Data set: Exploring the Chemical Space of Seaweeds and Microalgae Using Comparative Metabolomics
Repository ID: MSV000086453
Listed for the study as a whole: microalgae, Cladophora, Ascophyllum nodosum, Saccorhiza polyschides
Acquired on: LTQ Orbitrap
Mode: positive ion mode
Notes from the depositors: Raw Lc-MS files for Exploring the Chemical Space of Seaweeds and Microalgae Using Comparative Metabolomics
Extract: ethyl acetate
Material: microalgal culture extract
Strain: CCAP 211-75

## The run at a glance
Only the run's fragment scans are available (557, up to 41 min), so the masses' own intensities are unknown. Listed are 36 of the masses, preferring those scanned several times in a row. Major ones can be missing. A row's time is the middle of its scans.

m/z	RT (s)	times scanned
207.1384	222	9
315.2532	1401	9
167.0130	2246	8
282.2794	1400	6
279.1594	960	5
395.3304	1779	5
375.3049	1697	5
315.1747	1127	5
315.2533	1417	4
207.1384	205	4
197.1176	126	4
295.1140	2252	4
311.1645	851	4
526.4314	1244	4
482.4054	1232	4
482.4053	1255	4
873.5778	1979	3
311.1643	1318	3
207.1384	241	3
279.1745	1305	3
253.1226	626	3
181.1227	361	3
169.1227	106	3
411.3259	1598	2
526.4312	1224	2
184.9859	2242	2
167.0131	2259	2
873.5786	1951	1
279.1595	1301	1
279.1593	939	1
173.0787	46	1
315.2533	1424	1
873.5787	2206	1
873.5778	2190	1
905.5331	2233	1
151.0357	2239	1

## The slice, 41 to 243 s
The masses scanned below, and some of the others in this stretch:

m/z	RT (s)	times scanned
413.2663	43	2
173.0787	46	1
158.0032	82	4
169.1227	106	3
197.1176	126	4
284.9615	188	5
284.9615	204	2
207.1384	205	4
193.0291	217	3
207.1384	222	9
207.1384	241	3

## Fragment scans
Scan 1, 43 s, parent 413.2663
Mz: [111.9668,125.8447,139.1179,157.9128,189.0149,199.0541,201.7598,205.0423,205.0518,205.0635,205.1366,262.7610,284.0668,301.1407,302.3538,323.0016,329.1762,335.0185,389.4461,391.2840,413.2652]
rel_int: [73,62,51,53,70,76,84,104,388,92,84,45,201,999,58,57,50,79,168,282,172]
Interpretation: Tentatively Diisooctyl phthalate, CC(C)CCCCCOC(=O)c1ccccc1C(=O)OCCCCCC(C)C or a related isomer (C24H38O4, [M+Na]+).

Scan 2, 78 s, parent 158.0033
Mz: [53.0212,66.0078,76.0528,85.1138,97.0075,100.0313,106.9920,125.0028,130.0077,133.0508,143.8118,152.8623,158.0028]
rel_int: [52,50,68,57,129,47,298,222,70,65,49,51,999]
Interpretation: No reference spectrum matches. No confident formula. Mass differences fit CO to 130.0077.

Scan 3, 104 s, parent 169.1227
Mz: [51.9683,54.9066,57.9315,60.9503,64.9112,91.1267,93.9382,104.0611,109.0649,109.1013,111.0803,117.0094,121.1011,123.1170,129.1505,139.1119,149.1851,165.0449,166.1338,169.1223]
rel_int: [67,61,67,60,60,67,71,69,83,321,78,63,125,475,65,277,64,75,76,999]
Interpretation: Likely formula C10H16O2 ([M+H]+, ion C10H17O2+). (p = 0.85).
Possible structures for C10H16O2 [M+H]+ (probability): Geranic acid, CC(C)=CCCC(C)=CC(=O)O (0.22); 2(3H)-Benzofuranone, hexahydro-3a,7a-dimethyl-, cis-, CC12CCCCC1(C)OC(=O)C2 (0.05); other (0.73)
Fragment ions: 104.0611 C8H8+•; 109.0649 C7H9O+ (loss of C3H8O); 109.1013 C8H13+ (loss of C2H4O2); 111.0803 C7H11O+ (loss of C3H6O); 121.1011 C9H13+ (loss of CH4O2); 123.1170 C9H15+ (loss of CH2O2); 139.1119 C9H15O+ (loss of CH2O); 169.1223 C10H17O2+ precursor

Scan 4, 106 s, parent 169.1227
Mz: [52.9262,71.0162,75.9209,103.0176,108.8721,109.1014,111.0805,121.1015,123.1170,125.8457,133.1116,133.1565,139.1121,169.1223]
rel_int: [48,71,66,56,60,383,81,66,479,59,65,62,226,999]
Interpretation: Ion formula C10H17O2+; adduct and structure open. (p = 0.97).
Fragment ions: 109.1014 C8H13+ (loss of C2H4O2); 111.0805 C7H11O+ (loss of C3H6O); 121.1015 C9H13+ (loss of CH4O2); 123.1170 C9H15+ (loss of CH2O2); 139.1121 C9H15O+ (loss of CH2O); 169.1223 C10H17O2+ precursor

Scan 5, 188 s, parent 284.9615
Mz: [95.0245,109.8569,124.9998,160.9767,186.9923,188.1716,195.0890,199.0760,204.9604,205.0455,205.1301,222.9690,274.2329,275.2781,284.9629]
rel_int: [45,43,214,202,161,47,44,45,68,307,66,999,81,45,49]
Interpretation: Ion formula C6H13Cl3O4P+; adduct and structure open. This scan alone may not settle the call.

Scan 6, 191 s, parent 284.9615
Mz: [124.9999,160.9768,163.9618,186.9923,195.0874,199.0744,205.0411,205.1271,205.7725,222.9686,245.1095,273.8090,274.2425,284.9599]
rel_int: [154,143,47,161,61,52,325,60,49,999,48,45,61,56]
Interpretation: Likely Tris(2-chloroethyl) phosphate, O=P(OCCCl)(OCCCl)OCCCl (C6H12Cl3O4P, [M+H]+). This scan alone may not settle the call. (p = 0.87).
Possible structures for C6H12Cl3O4P [M+H]+ (probability): Tris(2-chloroethyl) phosphate, O=P(OCCCl)(OCCCl)OCCCl (0.87); other (0.13)

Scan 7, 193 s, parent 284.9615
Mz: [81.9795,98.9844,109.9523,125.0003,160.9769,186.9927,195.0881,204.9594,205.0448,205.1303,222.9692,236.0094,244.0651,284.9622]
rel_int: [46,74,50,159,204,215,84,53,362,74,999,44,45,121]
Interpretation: [M+H]+ of C6H12Cl3O4P; best candidate, uncertain: Tris(2-chloroethyl) phosphate, O=P(OCCCl)(OCCCl)OCCCl.

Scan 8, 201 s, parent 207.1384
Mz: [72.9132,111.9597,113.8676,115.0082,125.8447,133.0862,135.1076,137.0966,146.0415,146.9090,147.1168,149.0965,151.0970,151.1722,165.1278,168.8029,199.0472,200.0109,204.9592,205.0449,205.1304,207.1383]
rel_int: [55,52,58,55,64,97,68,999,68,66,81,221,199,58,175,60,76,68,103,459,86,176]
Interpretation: Tentative composition C13H19O2+. (p = 0.72).
Possible structures for C13H18O2 [M+H]+ (probability): 3,5,5-trimethyl-4-[(E)-3-oxobut-1-enyl]cyclohex-3-en-1-one, CC(=O)C=CC1=C(C)CC(=O)CC1(C)C (0.05); 4-Oxo-b-ionone, CC(=O)C=CC1=C(C)C(=O)CCC1(C)C (0.05); other (0.90)
Fragment ions: 137.0966 C9H13O+ (loss of C4H6O); 147.1168 C11H15+ (loss of C2H4O2); 149.0965 C10H13O+ (loss of C3H6O); 165.1278 C11H17O+ (loss of C2H2O); 207.1383 C13H19O2+ precursor

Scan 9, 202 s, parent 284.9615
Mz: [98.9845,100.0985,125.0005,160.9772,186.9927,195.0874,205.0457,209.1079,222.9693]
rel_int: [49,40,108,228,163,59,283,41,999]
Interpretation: Ion formula C6H13Cl3O4P+; adduct and structure open. This scan alone may not settle the call.

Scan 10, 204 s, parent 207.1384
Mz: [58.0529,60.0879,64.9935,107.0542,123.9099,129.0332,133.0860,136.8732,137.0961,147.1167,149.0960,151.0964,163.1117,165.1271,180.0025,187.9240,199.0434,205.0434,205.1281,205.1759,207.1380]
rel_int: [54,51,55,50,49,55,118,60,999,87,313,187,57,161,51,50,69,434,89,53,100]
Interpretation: Tentative composition C13H19O2+. (p = 0.72).
Possible structures for C13H18O2 [M+H]+ (probability): 3,5,5-trimethyl-4-[(E)-3-oxobut-1-enyl]cyclohex-3-en-1-one, CC(=O)C=CC1=C(C)CC(=O)CC1(C)C (0.05); 4-Oxo-b-ionone, CC(=O)C=CC1=C(C)C(=O)CCC1(C)C (0.05); other (0.90)
Fragment ions: 137.0961 C9H13O+ (loss of C4H6O); 147.1167 C11H15+ (loss of C2H4O2); 149.0960 C10H13O+ (loss of C3H6O); 163.1117 C11H15O+ (loss of C2H4O); 165.1271 C11H17O+ (loss of C2H2O); 207.1380 C13H19O2+ precursor

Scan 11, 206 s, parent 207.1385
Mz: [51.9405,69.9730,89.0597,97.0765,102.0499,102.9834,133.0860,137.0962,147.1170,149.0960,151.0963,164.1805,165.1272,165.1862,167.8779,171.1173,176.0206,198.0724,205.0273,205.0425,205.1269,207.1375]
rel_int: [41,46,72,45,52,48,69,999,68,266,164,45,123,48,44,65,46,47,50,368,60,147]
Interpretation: Tentative composition C13H19O2+. This scan alone may not settle the call. (p = 0.70).
Fragment ions: 137.0962 C9H13O+ (loss of C4H6O); 147.1170 C11H15+ (loss of C2H4O2); 149.0960 C10H13O+ (loss of C3H6O); 165.1272 C11H17O+ (loss of C2H2O); 171.1173 C13H15+ (loss of 2 H2O); 207.1375 C13H19O2+ precursor

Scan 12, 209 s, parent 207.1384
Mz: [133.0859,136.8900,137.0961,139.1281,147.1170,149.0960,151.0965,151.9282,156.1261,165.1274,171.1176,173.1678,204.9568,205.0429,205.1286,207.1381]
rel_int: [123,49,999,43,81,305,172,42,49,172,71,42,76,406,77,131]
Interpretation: Likely formula C13H18O2 ([M+H]+, ion C13H19O2+). (p = 0.72).
Possible structures for C13H18O2 [M+H]+ (probability): 3,5,5-trimethyl-4-[(E)-3-oxobut-1-enyl]cyclohex-3-en-1-one, CC(=O)C=CC1=C(C)CC(=O)CC1(C)C (0.05); 4-Oxo-b-ionone, CC(=O)C=CC1=C(C)C(=O)CCC1(C)C (0.05); other (0.90)
Fragment ions: 137.0961 C9H13O+ (loss of C4H6O); 147.1170 C11H15+ (loss of C2H4O2); 149.0960 C10H13O+ (loss of C3H6O); 165.1274 C11H17O+ (loss of C2H2O); 171.1176 C13H15+ (loss of 2 H2O); 207.1381 C13H19O2+ precursor

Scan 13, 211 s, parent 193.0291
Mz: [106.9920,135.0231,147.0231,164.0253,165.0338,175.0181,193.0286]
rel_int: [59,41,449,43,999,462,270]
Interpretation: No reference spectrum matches. No confident formula. Mass differences fit H2O to 175.0181, CO to 165.0338, CH2O2 to 147.0231.

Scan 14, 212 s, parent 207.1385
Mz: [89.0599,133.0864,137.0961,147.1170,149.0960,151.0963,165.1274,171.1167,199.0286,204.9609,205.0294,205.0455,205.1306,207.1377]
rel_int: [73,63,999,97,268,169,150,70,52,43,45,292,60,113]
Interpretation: Tentative composition C13H19O2+. This scan alone may not settle the call. (p = 0.68).
Fragment ions: 137.0961 C9H13O+ (loss of C4H6O); 147.1170 C11H15+ (loss of C2H4O2); 149.0960 C10H13O+ (loss of C3H6O); 165.1274 C11H17O+ (loss of C2H2O); 171.1167 C13H15+ (loss of 2 H2O)

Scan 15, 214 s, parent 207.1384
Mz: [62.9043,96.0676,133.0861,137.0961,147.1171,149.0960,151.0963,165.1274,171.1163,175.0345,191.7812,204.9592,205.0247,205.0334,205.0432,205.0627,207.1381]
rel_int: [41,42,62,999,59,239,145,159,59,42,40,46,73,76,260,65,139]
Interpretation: Tentative composition C13H19O2+. This scan alone may not settle the call. (p = 0.67).
Fragment ions: 137.0961 C9H13O+ (loss of C4H6O); 147.1171 C11H15+ (loss of C2H4O2); 149.0960 C10H13O+ (loss of C3H6O); 165.1274 C11H17O+ (loss of C2H2O); 171.1163 C13H15+ (loss of 2 H2O); 207.1381 C13H19O2+ precursor

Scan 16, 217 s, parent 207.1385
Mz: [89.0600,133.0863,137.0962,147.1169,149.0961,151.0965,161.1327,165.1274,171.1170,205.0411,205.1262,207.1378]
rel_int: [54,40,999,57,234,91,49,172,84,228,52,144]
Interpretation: Likely formula C13H18O2 ([M+H]+, ion C13H19O2+). (p = 0.89).
Possible structures for C13H18O2 [M+H]+ (probability): 3,5,5-trimethyl-4-[(E)-3-oxobut-1-enyl]cyclohex-3-en-1-one, CC(=O)C=CC1=C(C)CC(=O)CC1(C)C (0.08); 4-Oxo-b-ionone, CC(=O)C=CC1=C(C)C(=O)CCC1(C)C (0.05); other (0.87)
Fragment ions: 137.0962 C9H13O+ (loss of C4H6O); 147.1169 C11H15+ (loss of C2H4O2); 149.0961 C10H13O+ (loss of C3H6O); 161.1327 C12H17+ (loss of CH2O2); 165.1274 C11H17O+ (loss of C2H2O); 171.1170 C13H15+ (loss of 2 H2O); 207.1378 C13H19O2+ precursor

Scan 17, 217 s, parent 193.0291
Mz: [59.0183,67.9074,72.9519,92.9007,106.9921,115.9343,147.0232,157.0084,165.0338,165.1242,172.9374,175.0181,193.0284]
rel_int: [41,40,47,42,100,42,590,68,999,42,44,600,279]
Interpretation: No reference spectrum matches. No confident formula. Mass differences fit H2O to 175.0181, CO to 165.0338, CH2O2 to 147.0232.

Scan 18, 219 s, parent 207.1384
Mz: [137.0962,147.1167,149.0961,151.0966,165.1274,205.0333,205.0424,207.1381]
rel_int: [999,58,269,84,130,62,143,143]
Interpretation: Tentative composition C13H19O2+. This scan alone may not settle the call. (p = 0.66).
Fragment ions: 137.0962 C9H13O+ (loss of C4H6O); 147.1167 C11H15+ (loss of C2H4O2); 149.0961 C10H13O+ (loss of C3H6O); 165.1274 C11H17O+ (loss of C2H2O); 207.1381 C13H19O2+ precursor

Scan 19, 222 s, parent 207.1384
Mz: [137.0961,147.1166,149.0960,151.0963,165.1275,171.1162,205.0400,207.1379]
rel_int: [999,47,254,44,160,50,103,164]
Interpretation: Likely formula C13H18O2 ([M+H]+, ion C13H19O2+). (p = 0.91).
Possible structures for C13H18O2 [M+H]+ (probability): 3,5,5-trimethyl-4-[(E)-3-oxobut-1-enyl]cyclohex-3-en-1-one, CC(=O)C=CC1=C(C)CC(=O)CC1(C)C (0.08); 4-Oxo-b-ionone, CC(=O)C=CC1=C(C)C(=O)CCC1(C)C (0.05); other (0.87)
Fragment ions: 137.0961 C9H13O+ (loss of C4H6O); 147.1166 C11H15+ (loss of C2H4O2); 149.0960 C10H13O+ (loss of C3H6O); 165.1275 C11H17O+ (loss of C2H2O); 171.1162 C13H15+ (loss of 2 H2O); 207.1379 C13H19O2+ precursor

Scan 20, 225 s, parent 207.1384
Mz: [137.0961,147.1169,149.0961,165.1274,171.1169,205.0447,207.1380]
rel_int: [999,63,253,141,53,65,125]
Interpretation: Likely formula C13H18O2 ([M+H]+, ion C13H19O2+). (p = 0.91).
Possible structures for C13H18O2 [M+H]+ (probability): 3,5,5-trimethyl-4-[(E)-3-oxobut-1-enyl]cyclohex-3-en-1-one, CC(=O)C=CC1=C(C)CC(=O)CC1(C)C (0.08); 4-Oxo-b-ionone, CC(=O)C=CC1=C(C)C(=O)CCC1(C)C (0.05); other (0.87)
Fragment ions: 137.0961 C9H13O+ (loss of C4H6O); 147.1169 C11H15+ (loss of C2H4O2); 149.0961 C10H13O+ (loss of C3H6O); 165.1274 C11H17O+ (loss of C2H2O); 171.1169 C13H15+ (loss of 2 H2O); 207.1380 C13H19O2+ precursor

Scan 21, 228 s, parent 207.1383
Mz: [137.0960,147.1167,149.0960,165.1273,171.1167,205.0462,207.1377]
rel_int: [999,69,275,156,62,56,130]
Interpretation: Likely formula C13H18O2 ([M+H]+, ion C13H19O2+). (p = 0.91).
Possible structures for C13H18O2 [M+H]+ (probability): 3,5,5-trimethyl-4-[(E)-3-oxobut-1-enyl]cyclohex-3-en-1-one, CC(=O)C=CC1=C(C)CC(=O)CC1(C)C (0.08); 4-Oxo-b-ionone, CC(=O)C=CC1=C(C)C(=O)CCC1(C)C (0.05); other (0.87)
Fragment ions: 137.0960 C9H13O+ (loss of C4H6O); 147.1167 C11H15+ (loss of C2H4O2); 149.0960 C10H13O+ (loss of C3H6O); 165.1273 C11H17O+ (loss of C2H2O); 171.1167 C13H15+ (loss of 2 H2O)

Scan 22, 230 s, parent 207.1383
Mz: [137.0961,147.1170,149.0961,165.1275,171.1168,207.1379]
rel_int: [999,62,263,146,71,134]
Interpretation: Ion formula C13H19O2+; adduct and structure open. (p = 1.00).
Fragment ions: 137.0961 C9H13O+ (loss of C4H6O); 147.1170 C11H15+ (loss of C2H4O2); 149.0961 C10H13O+ (loss of C3H6O); 165.1275 C11H17O+ (loss of C2H2O); 171.1168 C13H15+ (loss of 2 H2O)

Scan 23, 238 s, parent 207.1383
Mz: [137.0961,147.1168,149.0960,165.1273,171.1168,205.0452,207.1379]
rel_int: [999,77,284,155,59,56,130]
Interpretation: Ion formula C13H19O2+; adduct and structure open. (p = 1.00).
Fragment ions: 137.0961 C9H13O+ (loss of C4H6O); 147.1168 C11H15+ (loss of C2H4O2); 149.0960 C10H13O+ (loss of C3H6O); 165.1273 C11H17O+ (loss of C2H2O); 171.1168 C13H15+ (loss of 2 H2O)

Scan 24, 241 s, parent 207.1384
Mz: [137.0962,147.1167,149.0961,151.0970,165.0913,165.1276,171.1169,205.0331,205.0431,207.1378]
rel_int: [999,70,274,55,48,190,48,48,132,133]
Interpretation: Likely formula C13H18O2 ([M+H]+, ion C13H19O2+). (p = 0.90).
Possible structures for C13H18O2 [M+H]+ (probability): 3,5,5-trimethyl-4-[(E)-3-oxobut-1-enyl]cyclohex-3-en-1-one, CC(=O)C=CC1=C(C)CC(=O)CC1(C)C (0.08); 4-Oxo-b-ionone, CC(=O)C=CC1=C(C)C(=O)CCC1(C)C (0.05); other (0.87)
Fragment ions: 137.0962 C9H13O+ (loss of C4H6O); 147.1167 C11H15+ (loss of C2H4O2); 149.0961 C10H13O+ (loss of C3H6O); 165.0913 C10H13O2+ (loss of C3H6); 165.1276 C11H17O+ (loss of C2H2O); 171.1169 C13H15+ (loss of 2 H2O); 207.1378 C13H19O2+ precursor

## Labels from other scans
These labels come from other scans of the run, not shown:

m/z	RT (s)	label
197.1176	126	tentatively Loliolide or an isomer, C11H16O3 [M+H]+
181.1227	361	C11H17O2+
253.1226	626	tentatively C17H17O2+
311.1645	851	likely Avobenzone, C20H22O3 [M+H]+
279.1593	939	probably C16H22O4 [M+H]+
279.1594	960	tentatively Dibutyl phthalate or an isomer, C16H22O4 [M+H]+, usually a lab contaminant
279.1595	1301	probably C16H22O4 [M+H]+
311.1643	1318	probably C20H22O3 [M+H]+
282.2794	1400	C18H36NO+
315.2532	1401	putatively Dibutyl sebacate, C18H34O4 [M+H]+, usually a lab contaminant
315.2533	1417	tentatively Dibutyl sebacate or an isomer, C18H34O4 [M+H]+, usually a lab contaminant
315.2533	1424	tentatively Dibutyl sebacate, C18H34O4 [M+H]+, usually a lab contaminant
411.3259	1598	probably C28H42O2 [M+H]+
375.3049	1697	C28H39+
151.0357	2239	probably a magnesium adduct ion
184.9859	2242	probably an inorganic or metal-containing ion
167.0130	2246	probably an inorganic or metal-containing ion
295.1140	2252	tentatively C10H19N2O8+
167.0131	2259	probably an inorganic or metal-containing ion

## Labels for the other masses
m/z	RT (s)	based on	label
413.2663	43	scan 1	tentatively Diisooctyl phthalate or an isomer, C24H38O4 [M+Na]+, usually a lab contaminant
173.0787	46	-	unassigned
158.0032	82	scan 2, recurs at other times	unassigned (perhaps background, or a peak's tail)
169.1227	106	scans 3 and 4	probably C10H16O2 [M+H]+
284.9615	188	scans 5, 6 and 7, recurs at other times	likely Tris(2-chloroethyl) phosphate, C6H12Cl3O4P [M+H]+, usually a lab contaminant (perhaps background, or a peak's tail)
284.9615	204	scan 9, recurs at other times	probably C6H13Cl3O4P+ (perhaps background, or a peak's tail)
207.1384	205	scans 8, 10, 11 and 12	probably C13H18O2 [M+H]+
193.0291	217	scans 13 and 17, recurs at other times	unassigned (perhaps background, or a peak's tail)
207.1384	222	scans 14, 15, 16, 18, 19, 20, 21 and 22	probably C13H18O2 [M+H]+
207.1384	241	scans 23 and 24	probably C13H18O2 [M+H]+
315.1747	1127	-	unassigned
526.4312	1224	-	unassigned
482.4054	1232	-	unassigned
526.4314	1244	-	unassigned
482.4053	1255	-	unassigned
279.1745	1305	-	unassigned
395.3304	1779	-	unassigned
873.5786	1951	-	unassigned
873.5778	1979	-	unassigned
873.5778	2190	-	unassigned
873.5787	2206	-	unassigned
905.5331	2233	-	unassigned